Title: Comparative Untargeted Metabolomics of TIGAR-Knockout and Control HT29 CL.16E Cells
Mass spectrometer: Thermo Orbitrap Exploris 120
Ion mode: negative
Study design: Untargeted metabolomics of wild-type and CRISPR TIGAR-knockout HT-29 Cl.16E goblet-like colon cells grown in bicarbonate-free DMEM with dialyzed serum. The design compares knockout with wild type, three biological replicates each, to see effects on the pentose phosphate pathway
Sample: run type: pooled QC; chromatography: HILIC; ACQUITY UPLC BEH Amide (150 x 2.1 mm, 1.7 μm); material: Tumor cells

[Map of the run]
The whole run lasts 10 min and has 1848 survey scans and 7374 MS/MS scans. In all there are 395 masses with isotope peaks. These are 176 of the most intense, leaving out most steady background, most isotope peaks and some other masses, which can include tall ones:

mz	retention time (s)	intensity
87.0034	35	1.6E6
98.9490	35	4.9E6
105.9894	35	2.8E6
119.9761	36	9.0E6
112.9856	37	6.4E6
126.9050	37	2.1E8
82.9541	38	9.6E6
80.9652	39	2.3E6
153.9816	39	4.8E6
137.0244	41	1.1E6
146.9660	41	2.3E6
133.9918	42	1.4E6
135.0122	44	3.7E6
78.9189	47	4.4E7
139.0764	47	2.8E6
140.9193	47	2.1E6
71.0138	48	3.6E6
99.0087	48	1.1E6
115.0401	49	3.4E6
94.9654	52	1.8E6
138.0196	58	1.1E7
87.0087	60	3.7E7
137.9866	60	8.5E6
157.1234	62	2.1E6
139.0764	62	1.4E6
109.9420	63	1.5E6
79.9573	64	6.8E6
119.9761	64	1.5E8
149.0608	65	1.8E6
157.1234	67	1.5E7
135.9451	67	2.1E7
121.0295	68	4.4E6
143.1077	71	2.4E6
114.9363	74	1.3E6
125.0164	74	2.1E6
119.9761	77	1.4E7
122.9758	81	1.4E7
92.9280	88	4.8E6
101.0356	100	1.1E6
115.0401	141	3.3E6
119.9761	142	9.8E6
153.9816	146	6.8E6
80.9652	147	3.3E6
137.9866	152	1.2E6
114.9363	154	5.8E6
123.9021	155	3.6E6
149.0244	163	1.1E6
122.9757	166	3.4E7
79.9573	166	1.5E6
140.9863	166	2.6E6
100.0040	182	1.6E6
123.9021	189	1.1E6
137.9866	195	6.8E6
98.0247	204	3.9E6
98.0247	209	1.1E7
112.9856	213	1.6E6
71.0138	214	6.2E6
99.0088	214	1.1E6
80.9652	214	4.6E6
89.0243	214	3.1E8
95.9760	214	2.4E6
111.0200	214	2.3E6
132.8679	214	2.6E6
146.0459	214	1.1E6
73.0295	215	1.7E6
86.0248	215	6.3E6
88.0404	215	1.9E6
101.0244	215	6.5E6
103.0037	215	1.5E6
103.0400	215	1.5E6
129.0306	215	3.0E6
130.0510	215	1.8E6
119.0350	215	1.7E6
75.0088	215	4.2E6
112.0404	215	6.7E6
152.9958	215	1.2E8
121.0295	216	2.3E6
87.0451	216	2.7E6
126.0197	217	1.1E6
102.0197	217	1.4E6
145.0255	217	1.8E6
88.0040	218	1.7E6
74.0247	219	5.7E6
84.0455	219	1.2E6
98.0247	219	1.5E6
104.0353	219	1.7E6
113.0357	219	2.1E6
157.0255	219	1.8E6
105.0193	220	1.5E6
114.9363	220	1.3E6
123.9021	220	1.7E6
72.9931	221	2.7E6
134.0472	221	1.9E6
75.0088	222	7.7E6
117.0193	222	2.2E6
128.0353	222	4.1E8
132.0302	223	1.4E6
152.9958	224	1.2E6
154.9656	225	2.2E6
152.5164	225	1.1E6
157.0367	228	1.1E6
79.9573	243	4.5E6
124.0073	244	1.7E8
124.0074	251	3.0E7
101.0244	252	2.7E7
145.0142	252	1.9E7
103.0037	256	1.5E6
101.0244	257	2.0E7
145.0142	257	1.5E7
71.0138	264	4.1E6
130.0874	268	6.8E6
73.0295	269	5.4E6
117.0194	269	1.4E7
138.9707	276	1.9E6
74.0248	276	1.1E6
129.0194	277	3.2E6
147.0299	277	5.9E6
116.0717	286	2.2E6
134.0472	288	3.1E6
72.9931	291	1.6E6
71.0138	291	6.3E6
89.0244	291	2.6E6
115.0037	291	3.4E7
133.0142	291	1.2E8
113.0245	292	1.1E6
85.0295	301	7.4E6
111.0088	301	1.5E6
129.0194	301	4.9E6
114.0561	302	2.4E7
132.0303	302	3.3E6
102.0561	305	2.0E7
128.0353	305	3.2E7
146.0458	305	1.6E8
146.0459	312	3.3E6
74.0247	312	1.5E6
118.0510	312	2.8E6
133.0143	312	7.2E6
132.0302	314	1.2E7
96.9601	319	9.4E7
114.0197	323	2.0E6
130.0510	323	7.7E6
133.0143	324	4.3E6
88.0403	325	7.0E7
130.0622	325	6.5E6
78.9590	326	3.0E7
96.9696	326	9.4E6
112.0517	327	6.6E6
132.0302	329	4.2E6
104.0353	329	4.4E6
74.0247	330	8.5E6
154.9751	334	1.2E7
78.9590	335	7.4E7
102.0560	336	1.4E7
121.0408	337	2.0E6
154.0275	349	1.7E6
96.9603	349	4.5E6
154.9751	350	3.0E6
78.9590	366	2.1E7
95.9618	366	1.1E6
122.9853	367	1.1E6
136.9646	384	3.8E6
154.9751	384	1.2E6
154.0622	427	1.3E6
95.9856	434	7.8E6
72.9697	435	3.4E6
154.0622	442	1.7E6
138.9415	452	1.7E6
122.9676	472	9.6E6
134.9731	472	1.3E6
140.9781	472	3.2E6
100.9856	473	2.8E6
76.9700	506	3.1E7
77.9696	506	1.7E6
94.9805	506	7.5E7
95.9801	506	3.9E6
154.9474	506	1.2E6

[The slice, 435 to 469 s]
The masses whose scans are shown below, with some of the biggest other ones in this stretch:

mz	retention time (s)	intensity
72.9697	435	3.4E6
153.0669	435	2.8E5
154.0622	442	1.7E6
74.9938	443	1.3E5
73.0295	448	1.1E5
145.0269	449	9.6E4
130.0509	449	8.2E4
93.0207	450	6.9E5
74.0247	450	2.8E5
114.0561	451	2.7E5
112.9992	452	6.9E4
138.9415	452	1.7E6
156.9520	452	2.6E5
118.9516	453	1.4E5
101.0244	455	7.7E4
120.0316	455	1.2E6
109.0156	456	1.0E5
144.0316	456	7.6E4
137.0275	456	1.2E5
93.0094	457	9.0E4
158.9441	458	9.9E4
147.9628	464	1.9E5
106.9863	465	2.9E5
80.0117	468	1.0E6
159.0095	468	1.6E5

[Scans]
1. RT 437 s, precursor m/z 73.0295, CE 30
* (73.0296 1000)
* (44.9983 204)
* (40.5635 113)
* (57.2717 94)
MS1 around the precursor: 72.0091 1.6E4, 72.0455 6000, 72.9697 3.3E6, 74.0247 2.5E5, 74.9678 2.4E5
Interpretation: The ion is C3H5O2-. A better scan would help confirm this. The spectrum may be mixed.

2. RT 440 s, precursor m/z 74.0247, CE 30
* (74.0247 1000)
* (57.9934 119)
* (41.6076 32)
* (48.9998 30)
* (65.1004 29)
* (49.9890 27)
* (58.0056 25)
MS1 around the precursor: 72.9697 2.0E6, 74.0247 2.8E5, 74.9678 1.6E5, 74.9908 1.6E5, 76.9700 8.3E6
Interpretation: Ion C2H4NO2-, likely [M-H]- of C2H5NO2; structure open. Estimated probability 0.93. Likely class: Carboxylic acids and derivatives.
Ranked candidates for C2H5NO2 [M-H]-:
- Acetohydroxamic acid, CC(=O)NO (30%)
- 1-(hydroxyamino)ethenol, C=C(O)NO (4%)
- Glycine, NCC(=O)O (3%)
- none of these (63%)
Assigned peaks:
- m/z 74.0247 precursor
- m/z 57.9934 CNO2- (loss of CH4)

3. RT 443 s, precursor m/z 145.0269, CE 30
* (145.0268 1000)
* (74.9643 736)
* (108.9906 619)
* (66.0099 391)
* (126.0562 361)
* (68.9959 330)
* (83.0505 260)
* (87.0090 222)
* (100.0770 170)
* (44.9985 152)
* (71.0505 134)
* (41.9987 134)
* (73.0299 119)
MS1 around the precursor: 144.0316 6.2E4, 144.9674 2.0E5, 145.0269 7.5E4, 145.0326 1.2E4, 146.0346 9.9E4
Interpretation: Small ions: 87.0090 C3H3O3-, 73.0299 C3H5O2-. No formula scored well. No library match. The spectrum may be mixed.

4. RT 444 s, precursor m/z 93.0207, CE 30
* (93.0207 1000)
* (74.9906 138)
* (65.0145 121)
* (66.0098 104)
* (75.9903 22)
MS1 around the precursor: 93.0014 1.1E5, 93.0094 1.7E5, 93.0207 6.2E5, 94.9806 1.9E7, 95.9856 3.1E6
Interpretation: Ion C3HN4-, likely [M-H]- of C3H2N4; structure open.

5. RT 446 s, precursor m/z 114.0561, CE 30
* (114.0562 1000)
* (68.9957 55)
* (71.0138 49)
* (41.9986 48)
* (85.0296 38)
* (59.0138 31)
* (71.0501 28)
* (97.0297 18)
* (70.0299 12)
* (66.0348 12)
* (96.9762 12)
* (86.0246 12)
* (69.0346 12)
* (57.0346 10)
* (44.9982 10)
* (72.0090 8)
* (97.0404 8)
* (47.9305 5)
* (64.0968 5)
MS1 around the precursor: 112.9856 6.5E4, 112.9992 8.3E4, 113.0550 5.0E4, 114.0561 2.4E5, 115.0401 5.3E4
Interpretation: The ion is C5H8NO2-. Estimated probability 1.00.
Assigned peaks:
- m/z 114.0562 precursor
- m/z 97.0297 C5H5O2- (loss of NH3)
- m/z 86.0246 C3H4NO2- (loss of C2H4)
- m/z 85.0296 C4H5O2- (loss of CH3N)
- m/z 72.0090 C2H2NO2- (loss of C3H6)
- m/z 71.0501 C4H7O- (loss of HNCO)
- m/z 71.0138 C3H3O2- (loss of C2H5N)
- m/z 70.0299 C3H4NO- (loss of C2H4O)
- m/z 69.0346 C4H5O- (loss of CH3NO)
- m/z 66.0348 C4H4N- (loss of CH4O2)
- m/z 59.0138 C2H3O2- (loss of C3H5N)
- m/z 57.0346 C3H5O- (loss of C2H3NO)
- m/z 44.9982 CHO2- (loss of C4H7N)
- m/z 41.9986 CNO- (loss of C4H8O)

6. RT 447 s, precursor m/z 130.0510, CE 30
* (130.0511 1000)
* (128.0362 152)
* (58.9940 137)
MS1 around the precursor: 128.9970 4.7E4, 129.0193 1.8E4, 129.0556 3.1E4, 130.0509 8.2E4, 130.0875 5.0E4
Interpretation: The ion is C5H8NO3-. A better scan would help confirm this.

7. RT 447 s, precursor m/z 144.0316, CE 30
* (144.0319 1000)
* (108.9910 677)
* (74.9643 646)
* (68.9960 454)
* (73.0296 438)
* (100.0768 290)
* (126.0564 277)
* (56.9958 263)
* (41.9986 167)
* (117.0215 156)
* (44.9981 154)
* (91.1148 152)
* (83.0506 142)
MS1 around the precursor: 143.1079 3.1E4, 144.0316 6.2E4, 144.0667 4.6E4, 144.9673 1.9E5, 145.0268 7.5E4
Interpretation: Best ion formula, uncertain: C6H2N5-. The call may need more than this one scan. Some main peaks are unassigned, so the spectrum may be mixed.

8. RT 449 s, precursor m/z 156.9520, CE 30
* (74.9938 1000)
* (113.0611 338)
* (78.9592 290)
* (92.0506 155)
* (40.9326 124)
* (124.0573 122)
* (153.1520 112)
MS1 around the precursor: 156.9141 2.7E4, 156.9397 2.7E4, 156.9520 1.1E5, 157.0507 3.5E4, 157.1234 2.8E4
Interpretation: Reads as inorganic or metal-containing ion. A better scan would help confirm this. Estimated probability 0.78. The spectrum may be mixed.

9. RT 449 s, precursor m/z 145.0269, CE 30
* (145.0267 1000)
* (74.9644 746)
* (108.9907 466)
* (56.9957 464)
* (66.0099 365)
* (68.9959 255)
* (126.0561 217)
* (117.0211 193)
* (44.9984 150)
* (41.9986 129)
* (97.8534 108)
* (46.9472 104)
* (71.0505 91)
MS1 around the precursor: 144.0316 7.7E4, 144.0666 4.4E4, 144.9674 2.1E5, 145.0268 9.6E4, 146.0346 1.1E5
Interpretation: No formula scored well. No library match. The spectrum may be mixed.

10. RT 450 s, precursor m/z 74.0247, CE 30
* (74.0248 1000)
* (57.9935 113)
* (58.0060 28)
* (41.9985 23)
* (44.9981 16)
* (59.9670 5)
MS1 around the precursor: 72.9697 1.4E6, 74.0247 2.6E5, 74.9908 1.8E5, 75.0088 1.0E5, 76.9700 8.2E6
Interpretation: Ion C2H4NO2-, likely [M-H]- of C2H5NO2; structure open. Estimated probability 0.99. Likely class: Carboxylic acids and derivatives.
Ranked candidates for C2H5NO2 [M-H]-:
- Acetohydroxamic acid, CC(=O)NO (42%)
- Glycine, NCC(=O)O (5%)
- none of these (53%)
Assigned peaks:
- m/z 74.0248 precursor
- m/z 57.9935 CNO2- (loss of CH4)
- m/z 44.9981 CHO2- (loss of CH3N)
- m/z 41.9985 CNO- (loss of CH4O)

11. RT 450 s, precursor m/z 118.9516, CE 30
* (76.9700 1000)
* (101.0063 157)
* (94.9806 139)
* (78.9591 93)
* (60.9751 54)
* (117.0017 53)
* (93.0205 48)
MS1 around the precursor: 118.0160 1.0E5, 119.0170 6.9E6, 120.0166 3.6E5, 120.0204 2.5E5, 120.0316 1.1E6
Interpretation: Reads as inorganic or metal-containing ion. Estimated probability 0.80. The spectrum may be mixed.

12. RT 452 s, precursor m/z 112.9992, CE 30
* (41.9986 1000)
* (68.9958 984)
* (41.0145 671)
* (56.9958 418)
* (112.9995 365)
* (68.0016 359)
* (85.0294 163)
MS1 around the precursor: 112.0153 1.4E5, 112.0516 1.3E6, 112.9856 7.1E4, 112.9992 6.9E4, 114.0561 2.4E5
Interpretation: Ion C3HN2O3-, likely [M-H]- of C3H2N2O3; structure open. Estimated probability 0.95.
Ranked candidates for C3H2N2O3 [M-H]-:
- Parabanic acid, O=C1NC(=O)C(=O)N1 (20%)
- 5-imino-1,3-oxazolidine-2,4-dione, N=C1OC(=O)NC1=O (5%)
- none of these (75%)
Assigned peaks:
- m/z 112.9995 precursor
- m/z 68.0016 C2N2O-•
- m/z 41.9986 CNO- (loss of C2HNO2)

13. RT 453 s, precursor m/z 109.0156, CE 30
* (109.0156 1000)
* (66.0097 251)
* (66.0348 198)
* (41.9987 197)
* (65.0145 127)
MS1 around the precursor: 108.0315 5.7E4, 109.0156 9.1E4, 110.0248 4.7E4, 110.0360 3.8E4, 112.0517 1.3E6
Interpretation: The ion is C3HN4O-. Estimated probability 0.99.
Assigned peaks:
- m/z 109.0156 precursor
- m/z 41.9987 CNO- (loss of C2HN3)

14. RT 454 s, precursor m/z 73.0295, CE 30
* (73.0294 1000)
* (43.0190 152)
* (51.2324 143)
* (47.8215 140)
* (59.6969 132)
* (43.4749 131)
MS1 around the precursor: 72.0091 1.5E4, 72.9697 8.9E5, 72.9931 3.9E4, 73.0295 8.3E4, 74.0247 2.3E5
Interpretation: The ion is C3H5O2-. Possibly formed in the source. The spectrum may be mixed.

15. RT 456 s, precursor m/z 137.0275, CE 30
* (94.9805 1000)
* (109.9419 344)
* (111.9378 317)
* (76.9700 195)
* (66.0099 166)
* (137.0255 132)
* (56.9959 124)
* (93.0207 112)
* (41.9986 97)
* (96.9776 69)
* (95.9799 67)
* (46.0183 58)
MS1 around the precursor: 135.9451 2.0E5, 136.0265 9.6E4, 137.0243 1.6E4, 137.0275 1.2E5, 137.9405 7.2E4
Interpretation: Reads as inorganic or metal-containing ion. Estimated probability 0.80. The spectrum may be mixed.

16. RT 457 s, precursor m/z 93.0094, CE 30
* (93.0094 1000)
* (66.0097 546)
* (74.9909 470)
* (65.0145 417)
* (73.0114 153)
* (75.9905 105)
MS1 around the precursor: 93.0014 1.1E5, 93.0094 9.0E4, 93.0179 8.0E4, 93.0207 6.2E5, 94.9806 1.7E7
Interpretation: Ion C4HN2O-, likely [M-H]- of C4H2N2O; structure open. The spectrum may be mixed.

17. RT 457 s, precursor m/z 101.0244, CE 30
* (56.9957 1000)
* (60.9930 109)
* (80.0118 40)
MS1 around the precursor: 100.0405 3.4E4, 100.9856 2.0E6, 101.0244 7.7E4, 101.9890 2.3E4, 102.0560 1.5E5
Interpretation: The ion is C4H5O3-. Some main peaks are unassigned, so the spectrum may be mixed. The spectrum may be mixed.

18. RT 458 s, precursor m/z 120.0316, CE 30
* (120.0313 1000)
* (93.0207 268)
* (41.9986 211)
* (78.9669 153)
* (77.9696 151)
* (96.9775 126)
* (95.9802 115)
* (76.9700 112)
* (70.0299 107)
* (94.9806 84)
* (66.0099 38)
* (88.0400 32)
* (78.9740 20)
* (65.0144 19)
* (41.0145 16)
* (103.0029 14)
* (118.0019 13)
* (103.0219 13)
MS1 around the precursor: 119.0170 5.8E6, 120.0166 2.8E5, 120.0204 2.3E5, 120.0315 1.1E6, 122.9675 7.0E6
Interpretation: The ion is C4H2N5-.

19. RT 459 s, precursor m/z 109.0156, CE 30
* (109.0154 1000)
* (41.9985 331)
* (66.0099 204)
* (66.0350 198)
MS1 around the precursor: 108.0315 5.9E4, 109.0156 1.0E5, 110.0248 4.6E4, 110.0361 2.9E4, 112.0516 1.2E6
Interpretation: The ion is C3HN4O-. Estimated probability 0.93.
Assigned peaks:
- m/z 109.0154 precursor
- m/z 41.9985 CNO- (loss of C2HN3)

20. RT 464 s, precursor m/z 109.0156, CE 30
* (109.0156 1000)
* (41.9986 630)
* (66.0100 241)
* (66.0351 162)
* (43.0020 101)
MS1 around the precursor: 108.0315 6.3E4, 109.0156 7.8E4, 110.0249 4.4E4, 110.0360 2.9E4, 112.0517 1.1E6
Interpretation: The ion is C3HN4O-. Estimated probability 0.93.
Assigned peaks:
- m/z 109.0156 precursor
- m/z 41.9986 CNO- (loss of C2HN3)

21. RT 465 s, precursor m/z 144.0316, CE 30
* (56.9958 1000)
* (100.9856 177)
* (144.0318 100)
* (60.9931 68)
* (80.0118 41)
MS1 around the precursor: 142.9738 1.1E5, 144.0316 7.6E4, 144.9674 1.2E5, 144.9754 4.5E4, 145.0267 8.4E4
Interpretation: Best ion formula, uncertain: C6H2N5-. The call may need more than this one scan. Some main peaks are unassigned, so the spectrum may be mixed.

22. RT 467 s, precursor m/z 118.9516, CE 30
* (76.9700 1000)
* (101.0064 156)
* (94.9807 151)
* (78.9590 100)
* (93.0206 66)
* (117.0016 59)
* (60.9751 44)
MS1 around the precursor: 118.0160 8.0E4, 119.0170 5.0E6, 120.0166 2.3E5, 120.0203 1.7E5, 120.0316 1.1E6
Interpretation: Reads as inorganic or metal-containing ion. Estimated probability 0.80. The spectrum may be mixed.

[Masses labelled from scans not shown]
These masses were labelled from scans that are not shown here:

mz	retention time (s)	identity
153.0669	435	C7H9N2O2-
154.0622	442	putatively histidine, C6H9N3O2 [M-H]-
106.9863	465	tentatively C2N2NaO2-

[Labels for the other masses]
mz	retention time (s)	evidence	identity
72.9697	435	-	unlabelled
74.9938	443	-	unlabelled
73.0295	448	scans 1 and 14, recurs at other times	probably C3H5O2- (the spectrum may be mixed) (perhaps background, or a peak's tail)
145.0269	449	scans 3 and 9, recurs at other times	unlabelled (perhaps background, or a peak's tail)
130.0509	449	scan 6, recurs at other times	probably C5H8NO3- (perhaps background, or a peak's tail)
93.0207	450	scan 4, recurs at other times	probably C3H2N4 [M-H]- (perhaps background, or a peak's tail)
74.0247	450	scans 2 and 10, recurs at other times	probably C2H5NO2 [M-H]- (perhaps background, or a peak's tail)
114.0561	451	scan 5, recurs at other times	C5H8NO2- (perhaps background, or a peak's tail)
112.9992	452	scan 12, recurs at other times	probably C3H2N2O3 [M-H]- (perhaps background, or a peak's tail)
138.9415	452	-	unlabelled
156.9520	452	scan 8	probably an inorganic or metal-containing ion
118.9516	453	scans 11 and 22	probably an inorganic or metal-containing ion
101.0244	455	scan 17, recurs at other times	probably C4H5O3- (the spectrum may be mixed) (perhaps background, or a peak's tail)
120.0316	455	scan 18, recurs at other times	probably C4H2N5- (perhaps background, or a peak's tail)
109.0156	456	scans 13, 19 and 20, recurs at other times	C3HN4O- (perhaps background, or a peak's tail)
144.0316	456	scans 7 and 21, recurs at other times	tentatively C6H2N5- (the spectrum may be mixed) (perhaps background, or a peak's tail)
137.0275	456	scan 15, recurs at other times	probably an inorganic or metal-containing ion (perhaps background, or a peak's tail)
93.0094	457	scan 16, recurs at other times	probably C4H2N2O [M-H]- (the spectrum may be mixed) (perhaps background, or a peak's tail)
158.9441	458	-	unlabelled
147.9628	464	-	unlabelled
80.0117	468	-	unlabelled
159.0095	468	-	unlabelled